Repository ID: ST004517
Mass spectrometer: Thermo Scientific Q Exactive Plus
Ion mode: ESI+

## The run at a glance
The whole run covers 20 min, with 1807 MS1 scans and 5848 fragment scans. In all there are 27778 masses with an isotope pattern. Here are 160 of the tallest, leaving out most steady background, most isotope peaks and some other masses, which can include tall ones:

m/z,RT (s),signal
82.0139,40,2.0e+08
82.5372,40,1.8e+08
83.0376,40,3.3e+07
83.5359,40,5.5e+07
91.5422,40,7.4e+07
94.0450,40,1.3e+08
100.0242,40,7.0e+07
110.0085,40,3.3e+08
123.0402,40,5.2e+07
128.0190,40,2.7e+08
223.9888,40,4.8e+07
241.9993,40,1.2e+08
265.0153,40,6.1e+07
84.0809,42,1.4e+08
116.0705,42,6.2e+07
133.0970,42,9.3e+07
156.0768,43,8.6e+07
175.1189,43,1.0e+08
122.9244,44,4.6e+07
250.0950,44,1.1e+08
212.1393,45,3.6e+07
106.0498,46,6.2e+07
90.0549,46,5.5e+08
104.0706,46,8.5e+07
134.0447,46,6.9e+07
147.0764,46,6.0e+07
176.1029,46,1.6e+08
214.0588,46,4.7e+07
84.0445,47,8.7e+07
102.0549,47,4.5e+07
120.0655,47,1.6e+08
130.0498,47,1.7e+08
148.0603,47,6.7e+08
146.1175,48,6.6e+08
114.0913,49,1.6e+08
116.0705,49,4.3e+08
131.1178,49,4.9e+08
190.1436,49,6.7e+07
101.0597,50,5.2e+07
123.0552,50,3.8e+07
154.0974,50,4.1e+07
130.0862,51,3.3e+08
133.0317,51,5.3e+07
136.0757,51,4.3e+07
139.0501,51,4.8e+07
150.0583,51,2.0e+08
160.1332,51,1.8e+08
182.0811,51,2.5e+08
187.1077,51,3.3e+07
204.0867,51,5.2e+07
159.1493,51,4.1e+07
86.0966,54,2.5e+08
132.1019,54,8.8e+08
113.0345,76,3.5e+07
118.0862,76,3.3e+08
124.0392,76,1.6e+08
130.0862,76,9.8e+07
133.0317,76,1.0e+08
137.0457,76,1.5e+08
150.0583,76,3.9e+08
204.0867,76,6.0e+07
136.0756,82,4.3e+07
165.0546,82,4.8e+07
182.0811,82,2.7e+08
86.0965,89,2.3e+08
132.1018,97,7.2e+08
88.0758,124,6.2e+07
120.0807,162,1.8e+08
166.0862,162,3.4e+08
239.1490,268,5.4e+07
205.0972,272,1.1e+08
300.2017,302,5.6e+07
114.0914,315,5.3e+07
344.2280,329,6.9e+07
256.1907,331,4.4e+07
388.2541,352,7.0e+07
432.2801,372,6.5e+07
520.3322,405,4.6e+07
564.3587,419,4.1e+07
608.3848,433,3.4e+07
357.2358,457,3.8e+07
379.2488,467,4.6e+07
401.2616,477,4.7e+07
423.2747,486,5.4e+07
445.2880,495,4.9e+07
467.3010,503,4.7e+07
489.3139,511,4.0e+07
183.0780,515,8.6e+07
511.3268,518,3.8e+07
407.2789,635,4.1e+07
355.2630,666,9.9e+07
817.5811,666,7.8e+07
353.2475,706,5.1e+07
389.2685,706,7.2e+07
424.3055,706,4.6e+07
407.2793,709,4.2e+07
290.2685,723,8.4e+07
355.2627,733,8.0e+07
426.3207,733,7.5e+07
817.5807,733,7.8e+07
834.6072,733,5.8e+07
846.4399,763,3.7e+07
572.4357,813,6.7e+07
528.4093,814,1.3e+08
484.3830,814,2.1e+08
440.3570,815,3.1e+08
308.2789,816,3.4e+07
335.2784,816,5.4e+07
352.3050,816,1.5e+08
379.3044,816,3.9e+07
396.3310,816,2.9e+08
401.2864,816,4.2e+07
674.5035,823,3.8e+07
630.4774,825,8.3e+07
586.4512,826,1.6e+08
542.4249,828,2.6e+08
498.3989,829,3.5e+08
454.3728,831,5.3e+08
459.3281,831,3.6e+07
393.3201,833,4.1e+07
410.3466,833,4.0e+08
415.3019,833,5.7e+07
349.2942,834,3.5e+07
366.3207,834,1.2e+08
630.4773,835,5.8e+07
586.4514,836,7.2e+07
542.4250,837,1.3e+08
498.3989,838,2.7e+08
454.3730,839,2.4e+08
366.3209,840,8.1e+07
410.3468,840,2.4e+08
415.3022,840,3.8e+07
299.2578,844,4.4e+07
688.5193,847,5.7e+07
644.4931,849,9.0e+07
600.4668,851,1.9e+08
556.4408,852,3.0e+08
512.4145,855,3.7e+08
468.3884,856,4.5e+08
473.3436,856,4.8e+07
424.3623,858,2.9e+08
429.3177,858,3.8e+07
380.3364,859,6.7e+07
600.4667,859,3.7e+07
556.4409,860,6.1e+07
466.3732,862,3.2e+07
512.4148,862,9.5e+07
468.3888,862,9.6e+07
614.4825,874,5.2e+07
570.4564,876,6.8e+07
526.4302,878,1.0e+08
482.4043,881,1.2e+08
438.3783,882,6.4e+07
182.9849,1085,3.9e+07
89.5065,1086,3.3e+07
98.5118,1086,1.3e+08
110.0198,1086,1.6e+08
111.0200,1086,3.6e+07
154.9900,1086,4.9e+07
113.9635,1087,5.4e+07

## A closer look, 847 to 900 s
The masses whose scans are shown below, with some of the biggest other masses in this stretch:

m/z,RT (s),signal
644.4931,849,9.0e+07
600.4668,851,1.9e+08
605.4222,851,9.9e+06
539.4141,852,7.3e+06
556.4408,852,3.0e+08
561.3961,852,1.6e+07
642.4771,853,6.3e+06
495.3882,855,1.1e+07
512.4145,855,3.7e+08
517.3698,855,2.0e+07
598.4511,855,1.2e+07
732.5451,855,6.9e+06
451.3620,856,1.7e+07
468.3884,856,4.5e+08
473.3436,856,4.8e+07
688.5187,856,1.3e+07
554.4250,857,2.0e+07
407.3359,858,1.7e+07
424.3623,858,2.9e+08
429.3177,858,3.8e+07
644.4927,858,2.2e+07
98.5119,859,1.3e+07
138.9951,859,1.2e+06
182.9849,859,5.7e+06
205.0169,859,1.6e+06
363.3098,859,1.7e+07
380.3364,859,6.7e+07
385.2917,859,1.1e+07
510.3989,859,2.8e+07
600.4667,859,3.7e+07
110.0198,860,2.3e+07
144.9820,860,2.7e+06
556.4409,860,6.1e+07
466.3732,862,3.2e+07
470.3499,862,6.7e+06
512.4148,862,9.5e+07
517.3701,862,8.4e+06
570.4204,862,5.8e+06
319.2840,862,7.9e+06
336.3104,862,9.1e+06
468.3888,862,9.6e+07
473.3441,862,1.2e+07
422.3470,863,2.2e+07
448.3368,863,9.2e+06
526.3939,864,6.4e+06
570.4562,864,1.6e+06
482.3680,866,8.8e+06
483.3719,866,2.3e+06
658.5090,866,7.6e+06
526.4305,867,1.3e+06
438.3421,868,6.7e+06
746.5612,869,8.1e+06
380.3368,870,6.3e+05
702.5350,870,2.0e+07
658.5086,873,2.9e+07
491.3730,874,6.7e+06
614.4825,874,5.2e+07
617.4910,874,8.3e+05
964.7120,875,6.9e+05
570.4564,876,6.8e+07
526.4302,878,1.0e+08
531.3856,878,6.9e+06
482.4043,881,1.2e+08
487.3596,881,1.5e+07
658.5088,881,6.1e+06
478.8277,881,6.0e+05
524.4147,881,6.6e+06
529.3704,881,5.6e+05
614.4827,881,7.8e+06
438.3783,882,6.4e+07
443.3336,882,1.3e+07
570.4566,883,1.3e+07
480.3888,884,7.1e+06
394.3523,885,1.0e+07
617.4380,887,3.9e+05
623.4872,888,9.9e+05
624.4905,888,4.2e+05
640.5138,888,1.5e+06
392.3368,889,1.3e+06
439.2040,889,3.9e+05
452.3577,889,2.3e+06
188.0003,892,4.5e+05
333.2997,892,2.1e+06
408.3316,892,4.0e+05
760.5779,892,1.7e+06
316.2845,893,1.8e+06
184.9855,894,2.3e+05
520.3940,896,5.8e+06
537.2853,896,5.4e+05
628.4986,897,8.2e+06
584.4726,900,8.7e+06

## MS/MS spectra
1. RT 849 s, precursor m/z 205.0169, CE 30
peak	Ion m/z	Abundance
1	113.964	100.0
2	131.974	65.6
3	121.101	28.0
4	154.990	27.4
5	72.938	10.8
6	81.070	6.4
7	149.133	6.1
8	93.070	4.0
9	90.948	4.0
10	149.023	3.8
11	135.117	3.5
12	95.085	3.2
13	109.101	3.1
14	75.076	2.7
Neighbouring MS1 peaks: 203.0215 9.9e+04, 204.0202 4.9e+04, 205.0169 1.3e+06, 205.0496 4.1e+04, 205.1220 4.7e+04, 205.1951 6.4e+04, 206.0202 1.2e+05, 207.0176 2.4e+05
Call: Fragments with one fitting formula: 81.070 C6H9+. No formula scored well. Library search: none.

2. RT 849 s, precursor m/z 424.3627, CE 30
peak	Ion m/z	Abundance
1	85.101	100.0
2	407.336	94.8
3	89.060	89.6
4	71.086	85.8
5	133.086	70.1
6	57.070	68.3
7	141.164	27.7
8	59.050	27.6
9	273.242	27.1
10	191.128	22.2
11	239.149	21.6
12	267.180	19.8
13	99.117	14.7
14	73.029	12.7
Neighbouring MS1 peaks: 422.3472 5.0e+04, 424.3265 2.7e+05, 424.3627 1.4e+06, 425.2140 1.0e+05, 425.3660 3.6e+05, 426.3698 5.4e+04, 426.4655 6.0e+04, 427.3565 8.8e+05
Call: C22H50NO6+; most likely C22H46O6 as [M+NH4]+. No structure assigned. Confidence 0.94. Likely class: Organooxygen compounds.
Peak assignments:
  57.070 = C4H9+
  59.050 = C3H7O+
  71.086 = C5H11+
  73.029 = C3H5O2+
  85.101 = C6H13+
  99.117 = C7H15+
  141.164 = C10H21+
  191.128 = C9H19O4+
  239.149 = C10H23O6+
  267.180 = C12H27O6+
  407.336 = C22H47O6+ (NH3 lost)

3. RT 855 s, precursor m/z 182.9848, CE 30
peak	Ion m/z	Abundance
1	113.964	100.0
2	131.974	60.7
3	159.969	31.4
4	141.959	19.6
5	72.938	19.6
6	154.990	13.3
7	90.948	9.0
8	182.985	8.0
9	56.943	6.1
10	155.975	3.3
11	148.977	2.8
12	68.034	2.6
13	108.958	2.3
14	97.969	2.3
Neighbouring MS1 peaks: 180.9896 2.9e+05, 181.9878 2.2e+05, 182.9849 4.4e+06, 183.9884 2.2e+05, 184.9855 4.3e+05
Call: Reads as inorganic or metal-containing ion. Confidence 0.80.

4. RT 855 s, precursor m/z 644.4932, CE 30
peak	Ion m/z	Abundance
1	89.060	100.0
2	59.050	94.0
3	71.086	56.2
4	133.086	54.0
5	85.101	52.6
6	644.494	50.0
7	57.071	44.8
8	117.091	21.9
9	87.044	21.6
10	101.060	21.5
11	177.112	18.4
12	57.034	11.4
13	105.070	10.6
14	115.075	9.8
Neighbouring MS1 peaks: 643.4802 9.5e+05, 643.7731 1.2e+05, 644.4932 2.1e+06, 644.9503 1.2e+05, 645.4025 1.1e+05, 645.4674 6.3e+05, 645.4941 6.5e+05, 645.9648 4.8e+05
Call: C32H70NO11+; most likely C32H66O11 as [M+NH4]+. No structure assigned. Confidence 0.93. Likely class: Organooxygen compounds.
Possible structures for C32H66O11 [M+NH4]+ (probability):
  CCCCCCCCCCCCOCCOCCOCCOCCOCCOCCOCCOCCOCCOCCO: 0.53
  other: 0.47
Peak assignments:
  57.034 = C3H5O+
  57.071 = C4H9+
  59.050 = C3H7O+
  71.086 = C5H11+
  85.101 = C6H13+
  87.044 = C4H7O2+
  89.060 = C4H9O2+
  101.060 = C5H9O2+
  105.070 = C8H9+
  115.075 = C6H11O2+
  117.091 = C6H13O2+
  177.112 = C8H17O4+
  644.494 = C32H70NO11+ precursor

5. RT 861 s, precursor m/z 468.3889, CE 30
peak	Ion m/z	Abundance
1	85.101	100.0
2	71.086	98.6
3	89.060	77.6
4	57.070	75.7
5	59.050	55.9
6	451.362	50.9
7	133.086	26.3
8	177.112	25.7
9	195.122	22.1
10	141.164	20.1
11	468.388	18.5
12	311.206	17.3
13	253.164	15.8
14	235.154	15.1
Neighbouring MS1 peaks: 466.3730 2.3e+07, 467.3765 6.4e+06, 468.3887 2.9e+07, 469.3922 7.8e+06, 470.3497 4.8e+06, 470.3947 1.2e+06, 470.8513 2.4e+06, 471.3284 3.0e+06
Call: Tentatively Hexaethylene glycol monododecyl ether, CCCCCCCCCCCCOCCOCCOCCOCCOCCOCCO or a related isomer (C24H50O7, [M+NH4]+). Confidence 0.53. Likely class: Organooxygen compounds.
Peak assignments:
  57.070 = C4H9+
  59.050 = C3H7O+
  71.086 = C5H11+
  85.101 = C6H13+
  141.164 = C10H21+
  195.122 = C8H19O5+
  235.154 = C11H23O5+
  253.164 = C11H25O6+
  311.206 = C14H31O7+
  451.362 = C24H51O7+ (NH3 lost)
  468.388 = C24H54NO7+ precursor

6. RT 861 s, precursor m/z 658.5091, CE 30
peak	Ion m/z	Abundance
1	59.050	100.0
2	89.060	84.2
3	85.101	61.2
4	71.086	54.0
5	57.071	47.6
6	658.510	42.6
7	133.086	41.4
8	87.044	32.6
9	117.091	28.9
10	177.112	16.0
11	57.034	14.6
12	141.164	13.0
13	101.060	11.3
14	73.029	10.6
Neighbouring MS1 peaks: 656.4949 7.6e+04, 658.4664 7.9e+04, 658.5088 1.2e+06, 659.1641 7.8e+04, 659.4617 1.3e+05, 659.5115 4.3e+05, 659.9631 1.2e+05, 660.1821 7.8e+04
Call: C33H72NO11+; most likely C33H68O11 as [M+NH4]+. No structure assigned. Confidence 0.93. Likely class: Organooxygen compounds.
Possible structures for C33H68O11 [M+NH4]+ (probability):
  CCCCCCCCCCOCC(C)OCC(C)OCC(C)OCCOCCOCCOCCOCCOCCOCCO: 0.49
  other: 0.51
Peak assignments:
  57.034 = C3H5O+
  57.071 = C4H9+
  59.050 = C3H7O+
  71.086 = C5H11+
  73.029 = C3H5O2+
  85.101 = C6H13+
  87.044 = C4H7O2+
  89.060 = C4H9O2+
  101.060 = C5H9O2+
  117.091 = C6H13O2+
  141.164 = C10H21+
  177.112 = C8H17O4+
  658.510 = C33H72NO11+ precursor

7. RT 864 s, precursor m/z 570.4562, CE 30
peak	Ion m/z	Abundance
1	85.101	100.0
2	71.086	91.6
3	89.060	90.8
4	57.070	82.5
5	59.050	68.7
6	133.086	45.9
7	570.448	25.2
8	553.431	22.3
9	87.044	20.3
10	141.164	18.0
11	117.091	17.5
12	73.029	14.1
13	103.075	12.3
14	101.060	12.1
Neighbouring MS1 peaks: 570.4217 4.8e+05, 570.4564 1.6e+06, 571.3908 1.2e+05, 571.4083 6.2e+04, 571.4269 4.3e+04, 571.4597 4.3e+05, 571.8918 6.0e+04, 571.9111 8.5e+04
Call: C29H64NO9+; most likely C29H60O9 as [M+NH4]+. No structure assigned. Confidence 0.96. Likely class: Organooxygen compounds.
Possible structures for C29H60O9 [M+NH4]+ (probability):
  CCCCCCCCCCOCC(C)OCC(C)OCC(C)OCCOCCOCCOCCOCCO (in silico): 0.21
  other: 0.79
Peak assignments:
  57.070 = C4H9+
  59.050 = C3H7O+
  71.086 = C5H11+
  73.029 = C3H5O2+
  85.101 = C6H13+
  87.044 = C4H7O2+
  89.060 = C4H9O2+
  101.060 = C5H9O2+
  103.075 = C5H11O2+
  117.091 = C6H13O2+
  141.164 = C10H21+
  553.431 = C29H61O9+ (NH3 lost)

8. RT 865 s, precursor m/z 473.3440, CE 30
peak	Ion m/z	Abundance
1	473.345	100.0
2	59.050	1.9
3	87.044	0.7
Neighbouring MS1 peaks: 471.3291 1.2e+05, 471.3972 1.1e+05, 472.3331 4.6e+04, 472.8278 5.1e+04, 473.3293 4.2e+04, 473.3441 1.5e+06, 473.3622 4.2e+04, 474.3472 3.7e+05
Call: Elutes with scan 5, and the two masses fit one molecule, C24H50O7, as [M+NH4]+ there and [M+Na]+ here. That would make the ion C24H50NaO7+.
Peak assignments:
  59.050 = C3H7O+
  87.044 = C4H7O2+
  473.345 = C24H50NaO7+ precursor

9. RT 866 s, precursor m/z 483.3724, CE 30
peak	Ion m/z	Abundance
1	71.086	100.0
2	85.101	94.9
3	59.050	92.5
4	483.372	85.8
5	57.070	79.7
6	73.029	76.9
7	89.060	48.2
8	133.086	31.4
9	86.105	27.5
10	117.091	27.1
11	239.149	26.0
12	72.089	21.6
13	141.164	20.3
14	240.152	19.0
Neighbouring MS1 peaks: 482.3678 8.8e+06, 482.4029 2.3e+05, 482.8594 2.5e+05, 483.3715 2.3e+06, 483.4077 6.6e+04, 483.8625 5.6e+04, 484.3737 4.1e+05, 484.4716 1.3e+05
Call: C24H52NO8+; most likely C24H48O8 as [M+NH4]+. No structure assigned. The selected precursor is its M+1 isotope peak. Confidence 0.72.

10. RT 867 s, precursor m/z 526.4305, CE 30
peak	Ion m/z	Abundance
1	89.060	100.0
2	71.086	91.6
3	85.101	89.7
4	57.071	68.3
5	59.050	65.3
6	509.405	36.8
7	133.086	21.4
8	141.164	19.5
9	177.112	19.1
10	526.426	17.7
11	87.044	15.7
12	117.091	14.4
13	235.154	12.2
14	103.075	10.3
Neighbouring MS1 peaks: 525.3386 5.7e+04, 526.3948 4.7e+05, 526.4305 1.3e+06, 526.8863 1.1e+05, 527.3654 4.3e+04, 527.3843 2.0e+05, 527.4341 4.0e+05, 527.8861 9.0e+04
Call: C27H60NO8+; most likely C27H56O8 as [M+NH4]+. No structure assigned. Confidence 0.93. Likely class: Organooxygen compounds.
Possible structures for C27H56O8 [M+NH4]+ (probability):
  CCCCCCCCCCOCC(C)OCC(C)OCC(C)OCCOCCOCCOCCO (in silico): 0.18
  other: 0.82
Peak assignments:
  57.071 = C4H9+
  59.050 = C3H7O+
  71.086 = C5H11+
  85.101 = C6H13+
  87.044 = C4H7O2+
  103.075 = C5H11O2+
  117.091 = C6H13O2+
  141.164 = C10H21+
  235.154 = C11H23O5+
  509.405 = C27H57O8+ (NH3 lost)
  526.426 = C27H60NO8+ precursor

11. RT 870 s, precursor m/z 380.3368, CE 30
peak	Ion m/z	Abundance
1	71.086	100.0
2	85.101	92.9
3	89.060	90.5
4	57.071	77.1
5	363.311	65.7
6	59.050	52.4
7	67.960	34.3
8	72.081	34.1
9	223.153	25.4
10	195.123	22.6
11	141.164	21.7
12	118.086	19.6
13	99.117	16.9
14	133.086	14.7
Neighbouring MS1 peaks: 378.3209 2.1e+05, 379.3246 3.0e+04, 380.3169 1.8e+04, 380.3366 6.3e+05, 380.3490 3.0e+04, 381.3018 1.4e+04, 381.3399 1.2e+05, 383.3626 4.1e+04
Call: The ion is C20H46NO5+. Confidence 0.98. Likely class: Organooxygen compounds.
Peak assignments:
  57.071 = C4H9+
  59.050 = C3H7O+
  71.086 = C5H11+
  85.101 = C6H13+
  99.117 = C7H15+
  141.164 = C10H21+
  195.123 = C8H19O5+
  223.153 = C10H23O5+
  363.311 = C20H43O5+ (NH3 lost)

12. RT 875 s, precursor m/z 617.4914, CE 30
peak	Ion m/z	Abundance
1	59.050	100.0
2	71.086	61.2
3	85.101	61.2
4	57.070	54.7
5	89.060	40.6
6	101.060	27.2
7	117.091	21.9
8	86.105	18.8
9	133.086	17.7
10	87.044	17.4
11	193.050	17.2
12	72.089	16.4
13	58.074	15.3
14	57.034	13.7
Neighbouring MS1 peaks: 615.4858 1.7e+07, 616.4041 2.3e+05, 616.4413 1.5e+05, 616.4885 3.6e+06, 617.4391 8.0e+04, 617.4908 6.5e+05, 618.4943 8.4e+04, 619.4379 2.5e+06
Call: Fragments with one fitting formula: 117.091 C6H13O2+, 101.060 C5H9O2+, 89.060 C4H9O2+, 87.044 C4H7O2+, 85.101 C6H13+, 71.086 C5H11+, 59.050 C3H7O+, 57.070 C4H9+, 57.034 C3H5O+. No formula scored well. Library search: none.

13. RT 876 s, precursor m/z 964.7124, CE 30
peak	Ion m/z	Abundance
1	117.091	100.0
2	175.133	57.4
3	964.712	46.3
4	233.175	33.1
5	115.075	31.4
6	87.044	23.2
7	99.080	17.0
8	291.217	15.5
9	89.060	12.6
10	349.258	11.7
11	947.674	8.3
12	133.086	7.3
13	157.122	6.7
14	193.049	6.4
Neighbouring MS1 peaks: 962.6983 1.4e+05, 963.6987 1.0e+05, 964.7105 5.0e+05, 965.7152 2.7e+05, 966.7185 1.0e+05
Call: Likely CC(O)COC(C)COC(C)COC(C)COC(C)COC(C)COC(C)COC(C)COC(C)COC(C)COC(C)COC(C)COC(C)COC(C)COC(C)COC(C)CO (C48H98O17, [M+NH4]+). Confidence 0.73. Likely class: Organooxygen compounds.
Possible structures for C48H98O17 [M+NH4]+ (probability):
  CC(O)COC(C)COC(C)COC(C)COC(C)COC(C)COC(C)COC(C)COC(C)COC(C)COC(C)COC(C)COC(C)COC(C)COC(C)COC(C)CO: 0.73
  other: 0.27
Peak assignments:
  87.044 = C4H7O2+
  89.060 = C4H9O2+ (piece *COC(C)CO)
  99.080 = C6H11O+
  115.075 = C6H11O2+
  117.091 = C6H13O2+
  157.122 = C9H17O2+
  175.133 = C9H19O3+
  193.049 = C10H9O4+
  233.175 = C12H25O4+
  291.217 = C15H31O5+
  349.258 = C18H37O6+
  964.712 = C48H102NO17+ precursor

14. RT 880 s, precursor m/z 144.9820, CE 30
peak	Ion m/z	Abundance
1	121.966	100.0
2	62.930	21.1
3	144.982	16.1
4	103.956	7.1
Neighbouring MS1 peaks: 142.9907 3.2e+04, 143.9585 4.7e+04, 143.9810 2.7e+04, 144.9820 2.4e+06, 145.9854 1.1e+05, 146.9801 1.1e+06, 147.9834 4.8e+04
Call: Reads as inorganic or metal-containing ion. Confidence 0.80.

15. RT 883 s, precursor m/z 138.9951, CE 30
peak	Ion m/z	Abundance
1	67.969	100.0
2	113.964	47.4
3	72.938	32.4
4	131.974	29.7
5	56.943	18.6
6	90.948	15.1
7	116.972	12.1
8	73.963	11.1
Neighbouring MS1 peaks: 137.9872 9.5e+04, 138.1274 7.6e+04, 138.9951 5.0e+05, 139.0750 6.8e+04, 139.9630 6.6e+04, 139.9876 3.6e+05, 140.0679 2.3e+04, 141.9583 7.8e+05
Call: Reads as inorganic or metal-containing ion. Confidence 0.80.

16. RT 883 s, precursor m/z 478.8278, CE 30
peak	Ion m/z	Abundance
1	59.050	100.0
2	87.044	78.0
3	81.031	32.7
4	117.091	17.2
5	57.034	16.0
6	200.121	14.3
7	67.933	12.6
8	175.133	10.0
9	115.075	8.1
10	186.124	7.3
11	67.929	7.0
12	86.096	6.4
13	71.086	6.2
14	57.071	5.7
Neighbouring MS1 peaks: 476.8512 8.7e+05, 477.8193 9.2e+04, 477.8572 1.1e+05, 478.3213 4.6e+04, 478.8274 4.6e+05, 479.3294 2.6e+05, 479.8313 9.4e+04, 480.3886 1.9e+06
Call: Fragments with one fitting formula: 117.091 C6H13O2+, 115.075 C6H11O2+, 87.044 C4H7O2+, 86.096 C5H12N+, 71.086 C5H11+, 59.050 C3H7O+, 57.071 C4H9+, 57.034 C3H5O+. No formula scored well. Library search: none.

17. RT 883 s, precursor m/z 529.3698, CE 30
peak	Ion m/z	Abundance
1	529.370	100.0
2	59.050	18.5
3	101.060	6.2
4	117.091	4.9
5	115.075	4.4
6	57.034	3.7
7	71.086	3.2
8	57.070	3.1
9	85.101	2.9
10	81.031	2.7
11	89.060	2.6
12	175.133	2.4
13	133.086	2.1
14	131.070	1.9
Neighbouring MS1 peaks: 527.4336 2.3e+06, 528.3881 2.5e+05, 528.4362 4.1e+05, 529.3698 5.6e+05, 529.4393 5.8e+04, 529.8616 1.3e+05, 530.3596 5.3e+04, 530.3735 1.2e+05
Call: Fragments with one fitting formula: 131.070 C6H11O3+, 117.091 C6H13O2+, 115.075 C6H11O2+, 101.060 C5H9O2+, 89.060 C4H9O2+, 85.101 C6H13+, 71.086 C5H11+, 59.050 C3H7O+, 57.070 C4H9+, 57.034 C3H5O+. Tentative formulas, best first: C24H53N2O10+, score 0.22; C27H54NaO8+, score 0.12. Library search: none.

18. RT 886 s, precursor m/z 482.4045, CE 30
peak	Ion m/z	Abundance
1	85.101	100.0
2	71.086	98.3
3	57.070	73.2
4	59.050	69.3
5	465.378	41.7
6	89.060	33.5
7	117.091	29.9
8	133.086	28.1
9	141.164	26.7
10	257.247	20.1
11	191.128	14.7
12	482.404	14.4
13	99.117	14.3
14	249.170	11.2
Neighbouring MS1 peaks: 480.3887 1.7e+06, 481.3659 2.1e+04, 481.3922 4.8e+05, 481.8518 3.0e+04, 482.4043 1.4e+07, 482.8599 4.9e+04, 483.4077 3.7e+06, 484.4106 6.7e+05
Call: C25H56NO7+; most likely C25H52O7 as [M+NH4]+. No structure assigned. Confidence 0.99. Likely class: Organooxygen compounds.
Possible structures for C25H52O7 [M+NH4]+ (probability):
  CCCCCCCCCCOCC(C)OCC(C)OCC(C)OCCOCCOCCO (in silico): 0.21
  CCCCCCCCCCCCCOCCOCCOCCOCCOCCOCCO: 0.03
  other: 0.76
Peak assignments:
  57.070 = C4H9+
  59.050 = C3H7O+
  71.086 = C5H11+
  85.101 = C6H13+
  99.117 = C7H15+
  117.091 = C6H13O2+
  141.164 = C10H21+
  191.128 = C9H19O4+
  249.170 = C12H25O5+
  257.247 = C16H33O2+
  465.378 = C25H53O7+ (NH3 lost)
  482.404 = C25H56NO7+ precursor

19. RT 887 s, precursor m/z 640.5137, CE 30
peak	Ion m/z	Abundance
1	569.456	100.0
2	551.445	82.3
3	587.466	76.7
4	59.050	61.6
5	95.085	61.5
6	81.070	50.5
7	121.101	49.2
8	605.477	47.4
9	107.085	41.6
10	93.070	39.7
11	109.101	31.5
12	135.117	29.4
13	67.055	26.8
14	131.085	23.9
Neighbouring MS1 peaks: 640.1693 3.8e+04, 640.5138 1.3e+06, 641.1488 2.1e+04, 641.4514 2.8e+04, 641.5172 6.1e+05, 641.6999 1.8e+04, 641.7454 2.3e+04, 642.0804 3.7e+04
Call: Best ion formula, uncertain: C37H70NO7+. Confidence 0.58.
Peak assignments:
  59.050 = C3H7O+
  67.055 = C5H7+
  81.070 = C6H9+
  93.070 = C7H9+
  95.085 = C7H11+
  107.085 = C8H11+
  109.101 = C8H13+
  121.101 = C9H13+
  131.085 = C10H11+
  135.117 = C10H15+
  551.445 = C37H59O3+
  569.456 = C37H61O4+
  587.466 = C37H63O5+ (2 H2O + NH3 lost)
  605.477 = C37H65O6+ (H2O + NH3 lost)

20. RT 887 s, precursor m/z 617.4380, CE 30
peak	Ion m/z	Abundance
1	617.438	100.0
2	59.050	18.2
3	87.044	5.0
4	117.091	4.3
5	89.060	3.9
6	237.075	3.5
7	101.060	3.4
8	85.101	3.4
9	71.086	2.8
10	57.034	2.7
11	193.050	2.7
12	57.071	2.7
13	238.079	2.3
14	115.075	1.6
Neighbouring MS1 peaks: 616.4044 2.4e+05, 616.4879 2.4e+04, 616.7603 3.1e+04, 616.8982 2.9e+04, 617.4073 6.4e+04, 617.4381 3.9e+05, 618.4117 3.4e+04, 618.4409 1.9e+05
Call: Fragments with one fitting formula: 117.091 C6H13O2+, 115.075 C6H11O2+, 101.060 C5H9O2+, 89.060 C4H9O2+, 87.044 C4H7O2+, 85.101 C6H13+, 71.086 C5H11+, 59.050 C3H7O+, 57.071 C4H9+, 57.034 C3H5O+. Tentative formulas, best first: C32H61N2O9+, score 0.10. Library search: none.

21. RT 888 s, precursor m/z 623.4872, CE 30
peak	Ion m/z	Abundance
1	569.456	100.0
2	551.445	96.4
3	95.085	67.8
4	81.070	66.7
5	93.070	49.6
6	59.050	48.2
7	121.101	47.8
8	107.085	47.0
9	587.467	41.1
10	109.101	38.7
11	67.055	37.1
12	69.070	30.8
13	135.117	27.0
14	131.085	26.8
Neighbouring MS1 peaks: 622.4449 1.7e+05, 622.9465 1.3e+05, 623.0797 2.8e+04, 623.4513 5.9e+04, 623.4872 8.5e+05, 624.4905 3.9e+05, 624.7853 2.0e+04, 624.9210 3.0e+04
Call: C37H67O7+; most likely C37H66O7 as [M+H]+. No structure assigned. Confidence 0.91.
Possible structures for C37H66O7 [M+H]+ (probability):
  Squamocin, CCCCCCC(O)CCCC(O)C1CCC(C2CCC(C(O)CCCCCCCCCCCCC3=CC(C)OC3=O)O2)O1: 0.09
  CCCC(O)CCCCCCC(O)C1CCC(C2CCC(C(O)CCCCCCCCCCCCC3=CC(C)OC3=O)O2)O1: 0.08
  other: 0.83
Peak assignments:
  59.050 = C3H7O+
  67.055 = C5H7+
  69.070 = C5H9+
  81.070 = C6H9+
  93.070 = C7H9+
  95.085 = C7H11+
  107.085 = C8H11+
  109.101 = C8H13+
  121.101 = C9H13+
  131.085 = C10H11+
  135.117 = C10H15+
  551.445 = C37H59O3+
  569.456 = C37H61O4+ (3 H2O lost)
  587.467 = C37H63O5+ (2 H2O lost)

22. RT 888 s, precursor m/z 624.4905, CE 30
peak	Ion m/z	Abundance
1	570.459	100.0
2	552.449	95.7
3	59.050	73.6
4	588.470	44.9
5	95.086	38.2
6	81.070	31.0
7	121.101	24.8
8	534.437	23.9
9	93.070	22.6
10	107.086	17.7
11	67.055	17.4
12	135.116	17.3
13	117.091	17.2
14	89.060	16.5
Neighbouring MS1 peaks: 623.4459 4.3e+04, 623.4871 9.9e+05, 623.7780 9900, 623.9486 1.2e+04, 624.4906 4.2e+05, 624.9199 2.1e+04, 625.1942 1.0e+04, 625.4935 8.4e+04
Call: The ion is C37H67O7+. The selected precursor is its M+1 isotope peak. Confidence 0.94.

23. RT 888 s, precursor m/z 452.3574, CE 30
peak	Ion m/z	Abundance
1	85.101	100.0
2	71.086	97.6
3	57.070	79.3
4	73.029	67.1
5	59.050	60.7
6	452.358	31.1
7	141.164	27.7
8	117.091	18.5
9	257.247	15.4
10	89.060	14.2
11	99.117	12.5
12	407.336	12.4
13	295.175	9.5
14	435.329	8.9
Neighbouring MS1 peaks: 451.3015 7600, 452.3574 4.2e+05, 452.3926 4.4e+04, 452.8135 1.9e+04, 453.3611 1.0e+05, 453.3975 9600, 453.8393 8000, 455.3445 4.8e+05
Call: C23H50NO7+; most likely C23H46O7 as [M+NH4]+. No structure assigned. Confidence 0.91.
Peak assignments:
  57.070 = C4H9+
  59.050 = C3H7O+
  71.086 = C5H11+
  73.029 = C3H5O2+
  85.101 = C6H13+
  89.060 = C4H9O2+
  99.117 = C7H15+
  117.091 = C6H13O2+
  141.164 = C10H21+
  257.247 = C16H33O2+
  295.175 = C13H27O7+
  407.336 = C22H47O6+ (CH3NO lost)
  452.358 = C23H50NO7+ precursor

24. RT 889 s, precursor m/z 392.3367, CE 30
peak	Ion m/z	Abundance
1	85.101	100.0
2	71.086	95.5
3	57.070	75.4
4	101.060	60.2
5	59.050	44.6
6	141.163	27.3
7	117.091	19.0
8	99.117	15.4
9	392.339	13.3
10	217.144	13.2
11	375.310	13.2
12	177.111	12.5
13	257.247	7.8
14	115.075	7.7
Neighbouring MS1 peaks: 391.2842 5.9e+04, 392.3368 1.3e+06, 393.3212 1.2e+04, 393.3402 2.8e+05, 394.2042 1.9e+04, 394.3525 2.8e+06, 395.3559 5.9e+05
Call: C21H46NO5+; most likely C21H42O5 as [M+NH4]+. No structure assigned. Confidence 0.96.
Peak assignments:
  57.070 = C4H9+
  59.050 = C3H7O+
  71.086 = C5H11+
  85.101 = C6H13+
  99.117 = C7H15+
  101.060 = C5H9O2+
  115.075 = C6H11O2+
  117.091 = C6H13O2+
  141.163 = C10H21+
  257.247 = C16H33O2+
  375.310 = C21H43O5+ (NH3 lost)
  392.339 = C21H46NO5+ precursor

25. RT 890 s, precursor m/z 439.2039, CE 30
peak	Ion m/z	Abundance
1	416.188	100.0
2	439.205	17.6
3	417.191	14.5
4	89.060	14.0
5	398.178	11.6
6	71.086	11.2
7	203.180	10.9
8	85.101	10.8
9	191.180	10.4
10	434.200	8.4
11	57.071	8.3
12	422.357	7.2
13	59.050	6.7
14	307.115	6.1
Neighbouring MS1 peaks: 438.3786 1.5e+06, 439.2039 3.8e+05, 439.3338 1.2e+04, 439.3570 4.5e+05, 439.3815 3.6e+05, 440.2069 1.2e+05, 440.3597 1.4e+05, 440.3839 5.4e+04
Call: Fragments with one fitting formula: 89.060 C4H9O2+, 85.101 C6H13+, 71.086 C5H11+, 59.050 C3H7O+, 57.071 C4H9+. No formula scored well. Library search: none. The spectrum may be mixed.

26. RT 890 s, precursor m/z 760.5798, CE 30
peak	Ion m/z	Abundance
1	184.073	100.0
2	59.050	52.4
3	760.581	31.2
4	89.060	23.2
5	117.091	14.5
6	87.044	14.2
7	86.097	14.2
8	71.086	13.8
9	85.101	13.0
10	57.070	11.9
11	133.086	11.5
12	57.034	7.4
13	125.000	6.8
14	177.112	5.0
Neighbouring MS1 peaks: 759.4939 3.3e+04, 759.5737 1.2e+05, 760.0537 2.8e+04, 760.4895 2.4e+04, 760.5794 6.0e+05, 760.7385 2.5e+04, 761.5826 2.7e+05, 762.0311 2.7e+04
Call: Fragments with one fitting formula: 117.091 C6H13O2+, 89.060 C4H9O2+, 87.044 C4H7O2+, 86.097 C5H12N+, 85.101 C6H13+, 71.086 C5H11+, 59.050 C3H7O+, 57.070 C4H9+, 57.034 C3H5O+. No formula scored well. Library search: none.

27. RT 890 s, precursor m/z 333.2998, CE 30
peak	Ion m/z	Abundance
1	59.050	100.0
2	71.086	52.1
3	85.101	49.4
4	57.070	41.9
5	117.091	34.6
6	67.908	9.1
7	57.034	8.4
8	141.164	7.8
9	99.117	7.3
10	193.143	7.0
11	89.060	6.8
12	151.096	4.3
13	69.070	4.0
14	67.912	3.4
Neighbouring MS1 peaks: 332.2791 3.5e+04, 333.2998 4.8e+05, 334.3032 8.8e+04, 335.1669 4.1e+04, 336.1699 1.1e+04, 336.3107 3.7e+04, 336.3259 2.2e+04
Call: C19H41O4+; most likely C19H40O4 as [M+H]+. No structure assigned. Confidence 0.98.
Peak assignments:
  57.034 = C3H5O+
  57.070 = C4H9+
  59.050 = C3H7O+
  71.086 = C5H11+
  85.101 = C6H13+
  99.117 = C7H15+
  117.091 = C6H13O2+
  141.164 = C10H21+
  151.096 = C6H15O4+
  193.143 = C9H21O4+

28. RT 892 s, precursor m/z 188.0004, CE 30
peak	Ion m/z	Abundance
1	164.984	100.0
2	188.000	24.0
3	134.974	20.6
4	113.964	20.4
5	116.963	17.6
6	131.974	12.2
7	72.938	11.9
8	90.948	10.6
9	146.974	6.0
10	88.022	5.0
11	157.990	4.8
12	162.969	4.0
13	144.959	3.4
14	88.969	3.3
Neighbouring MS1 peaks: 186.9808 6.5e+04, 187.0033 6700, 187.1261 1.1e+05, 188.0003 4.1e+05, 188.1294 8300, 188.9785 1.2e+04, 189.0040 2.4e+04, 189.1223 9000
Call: Reads as inorganic or metal-containing ion. Confidence 0.80.

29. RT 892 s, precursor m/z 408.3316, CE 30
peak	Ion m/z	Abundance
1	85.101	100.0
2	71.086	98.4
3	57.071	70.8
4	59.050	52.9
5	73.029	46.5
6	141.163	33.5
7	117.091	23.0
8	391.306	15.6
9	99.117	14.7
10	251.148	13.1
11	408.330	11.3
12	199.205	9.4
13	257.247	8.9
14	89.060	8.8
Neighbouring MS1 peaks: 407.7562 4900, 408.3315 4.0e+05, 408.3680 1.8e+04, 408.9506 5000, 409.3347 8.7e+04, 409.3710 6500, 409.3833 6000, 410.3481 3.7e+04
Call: C21H46NO6+; most likely C21H42O6 as [M+NH4]+. No structure assigned. Confidence 0.98.
Peak assignments:
  57.071 = C4H9+
  59.050 = C3H7O+
  71.086 = C5H11+
  73.029 = C3H5O2+
  85.101 = C6H13+
  99.117 = C7H15+
  117.091 = C6H13O2+
  141.163 = C10H21+
  199.205 = C13H27O+
  251.148 = C11H23O6+
  257.247 = C16H33O2+
  391.306 = C21H43O6+ (NH3 lost)
  408.330 = C21H46NO6+ precursor

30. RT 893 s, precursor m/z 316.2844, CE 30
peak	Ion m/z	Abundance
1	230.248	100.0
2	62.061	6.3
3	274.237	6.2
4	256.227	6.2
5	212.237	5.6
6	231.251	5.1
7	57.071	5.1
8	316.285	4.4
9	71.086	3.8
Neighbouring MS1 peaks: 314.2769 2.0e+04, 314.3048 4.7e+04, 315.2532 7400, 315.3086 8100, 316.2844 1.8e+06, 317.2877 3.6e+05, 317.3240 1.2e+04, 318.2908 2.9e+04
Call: The ion is C18H38NO3+. Confidence 0.96.
Peak assignments:
  57.071 = C4H9+
  62.061 = C2H8NO+
  212.237 = C14H30N+
  230.248 = C14H32NO+ (C4H6O2 lost)
  256.227 = C15H30NO2+ (C3H8O lost)
  274.237 = C15H32NO3+ (C3H6 lost)
  316.285 = C18H38NO3+ precursor

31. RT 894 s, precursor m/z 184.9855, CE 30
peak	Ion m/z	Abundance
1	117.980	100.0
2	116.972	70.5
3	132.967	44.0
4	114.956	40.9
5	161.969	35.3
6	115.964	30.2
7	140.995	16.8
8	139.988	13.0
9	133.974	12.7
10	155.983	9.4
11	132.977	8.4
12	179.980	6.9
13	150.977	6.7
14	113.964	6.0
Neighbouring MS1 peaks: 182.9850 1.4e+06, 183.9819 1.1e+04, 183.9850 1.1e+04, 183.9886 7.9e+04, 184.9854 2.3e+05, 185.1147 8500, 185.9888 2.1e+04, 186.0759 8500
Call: Reads as inorganic or metal-containing ion. Confidence 0.80.

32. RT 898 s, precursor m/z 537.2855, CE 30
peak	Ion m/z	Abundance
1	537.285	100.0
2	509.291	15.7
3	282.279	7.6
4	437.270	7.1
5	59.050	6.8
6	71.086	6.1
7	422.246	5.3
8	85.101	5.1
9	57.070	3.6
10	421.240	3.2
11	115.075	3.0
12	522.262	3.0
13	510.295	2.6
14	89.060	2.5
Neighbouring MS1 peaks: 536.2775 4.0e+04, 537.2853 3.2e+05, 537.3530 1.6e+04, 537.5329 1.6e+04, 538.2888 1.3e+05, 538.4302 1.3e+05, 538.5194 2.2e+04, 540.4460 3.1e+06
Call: Mass differences fit CO to 509.291. Fragments with one fitting formula: 89.060 C4H9O2+, 85.101 C6H13+, 71.086 C5H11+, 59.050 C3H7O+, 57.070 C4H9+. No formula scored well. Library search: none.

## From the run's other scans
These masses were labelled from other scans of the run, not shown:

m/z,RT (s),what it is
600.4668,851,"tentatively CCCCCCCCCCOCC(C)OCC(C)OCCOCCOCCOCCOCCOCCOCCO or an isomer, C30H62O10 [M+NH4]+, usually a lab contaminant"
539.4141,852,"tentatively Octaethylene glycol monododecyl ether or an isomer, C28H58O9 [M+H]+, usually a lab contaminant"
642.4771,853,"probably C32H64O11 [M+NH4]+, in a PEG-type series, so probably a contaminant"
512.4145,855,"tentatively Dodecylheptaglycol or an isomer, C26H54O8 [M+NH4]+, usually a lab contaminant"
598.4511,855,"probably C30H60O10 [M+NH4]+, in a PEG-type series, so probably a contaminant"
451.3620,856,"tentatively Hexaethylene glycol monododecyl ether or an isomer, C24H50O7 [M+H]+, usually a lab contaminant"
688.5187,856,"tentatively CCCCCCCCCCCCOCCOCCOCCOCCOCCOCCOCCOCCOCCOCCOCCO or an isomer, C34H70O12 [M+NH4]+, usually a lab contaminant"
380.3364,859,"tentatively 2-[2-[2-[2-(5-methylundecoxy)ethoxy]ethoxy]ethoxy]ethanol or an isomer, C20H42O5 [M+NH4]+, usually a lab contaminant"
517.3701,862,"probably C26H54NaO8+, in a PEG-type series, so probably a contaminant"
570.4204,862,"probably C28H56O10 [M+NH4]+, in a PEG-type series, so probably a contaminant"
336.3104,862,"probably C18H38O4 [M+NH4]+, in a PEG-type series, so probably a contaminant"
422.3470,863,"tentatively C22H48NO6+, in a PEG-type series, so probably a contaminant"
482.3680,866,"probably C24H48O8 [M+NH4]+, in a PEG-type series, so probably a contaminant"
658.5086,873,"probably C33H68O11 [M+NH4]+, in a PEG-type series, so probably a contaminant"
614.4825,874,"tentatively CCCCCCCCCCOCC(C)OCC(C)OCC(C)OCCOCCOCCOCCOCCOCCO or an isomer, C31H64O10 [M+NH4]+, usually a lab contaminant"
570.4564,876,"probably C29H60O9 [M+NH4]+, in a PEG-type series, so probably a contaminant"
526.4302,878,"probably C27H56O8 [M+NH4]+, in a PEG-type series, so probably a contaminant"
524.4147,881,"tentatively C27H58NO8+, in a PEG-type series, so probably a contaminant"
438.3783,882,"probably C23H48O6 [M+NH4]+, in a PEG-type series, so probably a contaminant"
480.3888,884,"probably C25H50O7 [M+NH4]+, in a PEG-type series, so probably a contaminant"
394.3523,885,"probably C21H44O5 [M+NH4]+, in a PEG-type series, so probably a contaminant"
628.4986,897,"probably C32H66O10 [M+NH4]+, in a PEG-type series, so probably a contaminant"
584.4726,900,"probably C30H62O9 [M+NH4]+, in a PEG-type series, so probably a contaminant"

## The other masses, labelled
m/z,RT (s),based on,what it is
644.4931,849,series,"probably an ethoxylated polymer, in a series with steps of C2H4O"
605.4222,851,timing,"probably [M+Na]+ of the molecule that gives 600.4668 (tentatively CCCCCCCCCCOCC(C)OCC(C)OCCOCCOCCOCCOCCOCCOCCO or an isomer), usually a lab contaminant"
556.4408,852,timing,"probably [M+NH4]+ of the molecule that gives 539.4141 (tentatively Octaethylene glycol monododecyl ether or an isomer), usually a lab contaminant"
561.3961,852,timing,"probably [M+Na]+ of the molecule that gives 539.4141 (tentatively Octaethylene glycol monododecyl ether or an isomer), usually a lab contaminant"
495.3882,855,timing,"probably [M+H]+ of the molecule that gives 512.4145 (tentatively Dodecylheptaglycol or an isomer), usually a lab contaminant"
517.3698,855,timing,"probably [M+Na]+ of the molecule that gives 512.4145 (tentatively Dodecylheptaglycol or an isomer), usually a lab contaminant"
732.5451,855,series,"probably an ethoxylated polymer, in a series with steps of C2H4O"
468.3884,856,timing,"probably [M+NH4]+ of the molecule that gives 451.3620 (tentatively Hexaethylene glycol monododecyl ether or an isomer), usually a lab contaminant"
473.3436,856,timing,"probably [M+Na]+ of the molecule that gives 451.3620 (tentatively Hexaethylene glycol monododecyl ether or an isomer), usually a lab contaminant"
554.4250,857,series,"probably an ethoxylated polymer, in a series with steps of C2H4O"
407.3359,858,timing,"probably [M+H]+ of the molecule that gives 424.3623 (C22H46O6), in a PEG-type series, so probably a contaminant"
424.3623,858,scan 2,"probably C22H46O6 [M+NH4]+, in a PEG-type series, so probably a contaminant"
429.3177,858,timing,"probably [M+Na]+ of the molecule that gives 424.3623 (C22H46O6), in a PEG-type series, so probably a contaminant"
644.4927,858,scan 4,"probably C32H66O11 [M+NH4]+, in a PEG-type series, so probably a contaminant"
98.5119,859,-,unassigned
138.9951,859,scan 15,probably an inorganic or metal-containing ion
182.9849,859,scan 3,probably an inorganic or metal-containing ion
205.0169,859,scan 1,unassigned
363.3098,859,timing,"probably [M+H]+ of the molecule that gives 380.3364 (C20H42O5), usually a lab contaminant"
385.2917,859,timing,"probably [M+Na]+ of the molecule that gives 380.3364 (C20H42O5), usually a lab contaminant"
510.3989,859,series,"probably an ethoxylated polymer, in a series with steps of C2H4O"
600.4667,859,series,"probably an ethoxylated polymer, in a series with steps of C2H4O"
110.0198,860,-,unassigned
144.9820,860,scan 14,probably an inorganic or metal-containing ion
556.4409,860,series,"probably an ethoxylated polymer, in a series with steps of C2H4O"
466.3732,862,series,"probably an ethoxylated polymer, in a series with steps of C2H4O"
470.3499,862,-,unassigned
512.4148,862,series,"probably an ethoxylated polymer, in a series with steps of C2H4O"
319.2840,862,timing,"probably [M+H]+ of the molecule that gives 336.3104 (C18H38O4), in a PEG-type series, so probably a contaminant"
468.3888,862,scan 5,"tentatively Hexaethylene glycol monododecyl ether or an isomer, C24H50O7 [M+NH4]+, usually a lab contaminant"
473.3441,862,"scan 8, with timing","probably [M+Na]+ of the molecule that gives 468.3888 (tentatively Hexaethylene glycol monododecyl ether or an isomer), usually a lab contaminant"
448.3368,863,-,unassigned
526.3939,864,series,"probably an ethoxylated polymer, in a series with steps of C2H4O"
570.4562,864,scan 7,probably C29H60O9 [M+NH4]+
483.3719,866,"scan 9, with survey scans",probably an isotope peak of 482.3680
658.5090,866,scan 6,probably C33H68O11 [M+NH4]+
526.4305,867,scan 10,probably C27H56O8 [M+NH4]+
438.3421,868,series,"probably an ethoxylated polymer, in a series with steps of C2H4O"
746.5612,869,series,"probably an ethoxylated polymer, in a series with steps of C2H4O"
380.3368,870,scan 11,C20H46NO5+
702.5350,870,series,"probably an ethoxylated polymer, in a series with steps of C2H4O"
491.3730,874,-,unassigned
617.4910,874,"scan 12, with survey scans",probably an isotope peak of 614.4825
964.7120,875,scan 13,"likely CC(O)COC(C)COC(C)COC(C)COC(C)COC(C)COC(C)COC(C)COC(C)COC(C)COC(C)COC(C)COC(C)COC(C)COC(C)COC(C)CO, C48H98O17 [M+NH4]+, usually a lab contaminant"
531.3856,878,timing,"probably [M+Na]+ of the molecule that gives 526.4302 (C27H56O8), in a PEG-type series, so probably a contaminant"
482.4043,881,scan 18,"probably C25H52O7 [M+NH4]+, in a PEG-type series, so probably a contaminant"
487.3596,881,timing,"probably [M+Na]+ of the molecule that gives 482.4043 (C25H52O7), in a PEG-type series, so probably a contaminant"
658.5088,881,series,"probably an ethoxylated polymer, in a series with steps of C2H4O"
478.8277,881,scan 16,unassigned
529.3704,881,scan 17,unassigned
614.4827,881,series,"probably an ethoxylated polymer, in a series with steps of C2H4O"
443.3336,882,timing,"probably [M+Na]+ of the molecule that gives 438.3783 (C23H48O6), in a PEG-type series, so probably a contaminant"
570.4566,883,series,"probably an ethoxylated polymer, in a series with steps of C2H4O"
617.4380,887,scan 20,unassigned
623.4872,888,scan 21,probably C37H66O7 [M+H]+
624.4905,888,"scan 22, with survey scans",probably an isotope peak of 623.4872
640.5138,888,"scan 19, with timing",probably [M+NH4]+ of the molecule that gives 623.4872 (C37H66O7)
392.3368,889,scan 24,probably C21H42O5 [M+NH4]+
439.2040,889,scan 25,unassigned
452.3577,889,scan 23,probably C23H46O7 [M+NH4]+
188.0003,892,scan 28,probably an inorganic or metal-containing ion
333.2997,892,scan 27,probably C19H40O4 [M+H]+
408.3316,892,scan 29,probably C21H42O6 [M+NH4]+
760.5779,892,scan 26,unassigned
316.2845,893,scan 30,C18H38NO3+
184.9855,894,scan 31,probably an inorganic or metal-containing ion
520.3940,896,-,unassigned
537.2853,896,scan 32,unassigned

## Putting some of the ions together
- At 851 s, 2 masses probably come from one molecule, tentatively CCCCCCCCCCOCC(C)OCC(C)OCCOCCOCCOCCOCCOCCOCCO or an isomer (C30H62O10), usually a lab contaminant: 600.4668 [M+NH4]+ and 605.4222 [M+Na]+.
- At 852 s, 3 masses probably come from one molecule, tentatively Octaethylene glycol monododecyl ether or an isomer (C28H58O9), usually a lab contaminant: 539.4141 [M+H]+, 561.3961 [M+Na]+ and 556.4408 [M+NH4]+.
- At 855 s, 3 masses probably come from one molecule, tentatively Dodecylheptaglycol or an isomer (C26H54O8), usually a lab contaminant: 512.4145 [M+NH4]+, 495.3882 [M+H]+ and 517.3698 [M+Na]+.
- At 856 s, 3 masses probably come from one molecule, tentatively Hexaethylene glycol monododecyl ether or an isomer (C24H50O7), usually a lab contaminant: 451.3620 [M+H]+, 473.3436 [M+Na]+ and 468.3884 [M+NH4]+.
- At 858 s, 3 masses probably come from one molecule, C22H46O6, in a PEG-type series, so probably a contaminant: 424.3623 [M+NH4]+, 407.3359 [M+H]+ and 429.3177 [M+Na]+.
- At 859 s, 3 masses probably come from one molecule, tentatively 2-[2-[2-[2-(5-methylundecoxy)ethoxy]ethoxy]ethoxy]ethanol or an isomer (C20H42O5), usually a lab contaminant: 380.3364 [M+NH4]+, 363.3098 [M+H]+ and 385.2917 [M+Na]+.
- At 862 s, 2 masses probably come from one molecule, tentatively Hexaethylene glycol monododecyl ether or an isomer (C24H50O7), usually a lab contaminant: 468.3888 [M+NH4]+ and 473.3441 [M+Na]+.
- At 862 s, 2 masses probably come from one molecule, C18H38O4, in a PEG-type series, so probably a contaminant: 336.3104 [M+NH4]+ and 319.2840 [M+H]+.
- At 878 s, 2 masses probably come from one molecule, C27H56O8, in a PEG-type series, so probably a contaminant: 526.4302 [M+NH4]+ and 531.3856 [M+Na]+.
- At 881 s, 2 masses probably come from one molecule, C25H52O7, in a PEG-type series, so probably a contaminant: 482.4043 [M+NH4]+ and 487.3596 [M+Na]+.
- At 882 s, 2 masses probably come from one molecule, C23H48O6, in a PEG-type series, so probably a contaminant: 438.3783 [M+NH4]+ and 443.3336 [M+Na]+.
- At 888 s, 2 masses probably come from one molecule, C37H66O7: 623.4872 [M+H]+ and 640.5138 [M+NH4]+.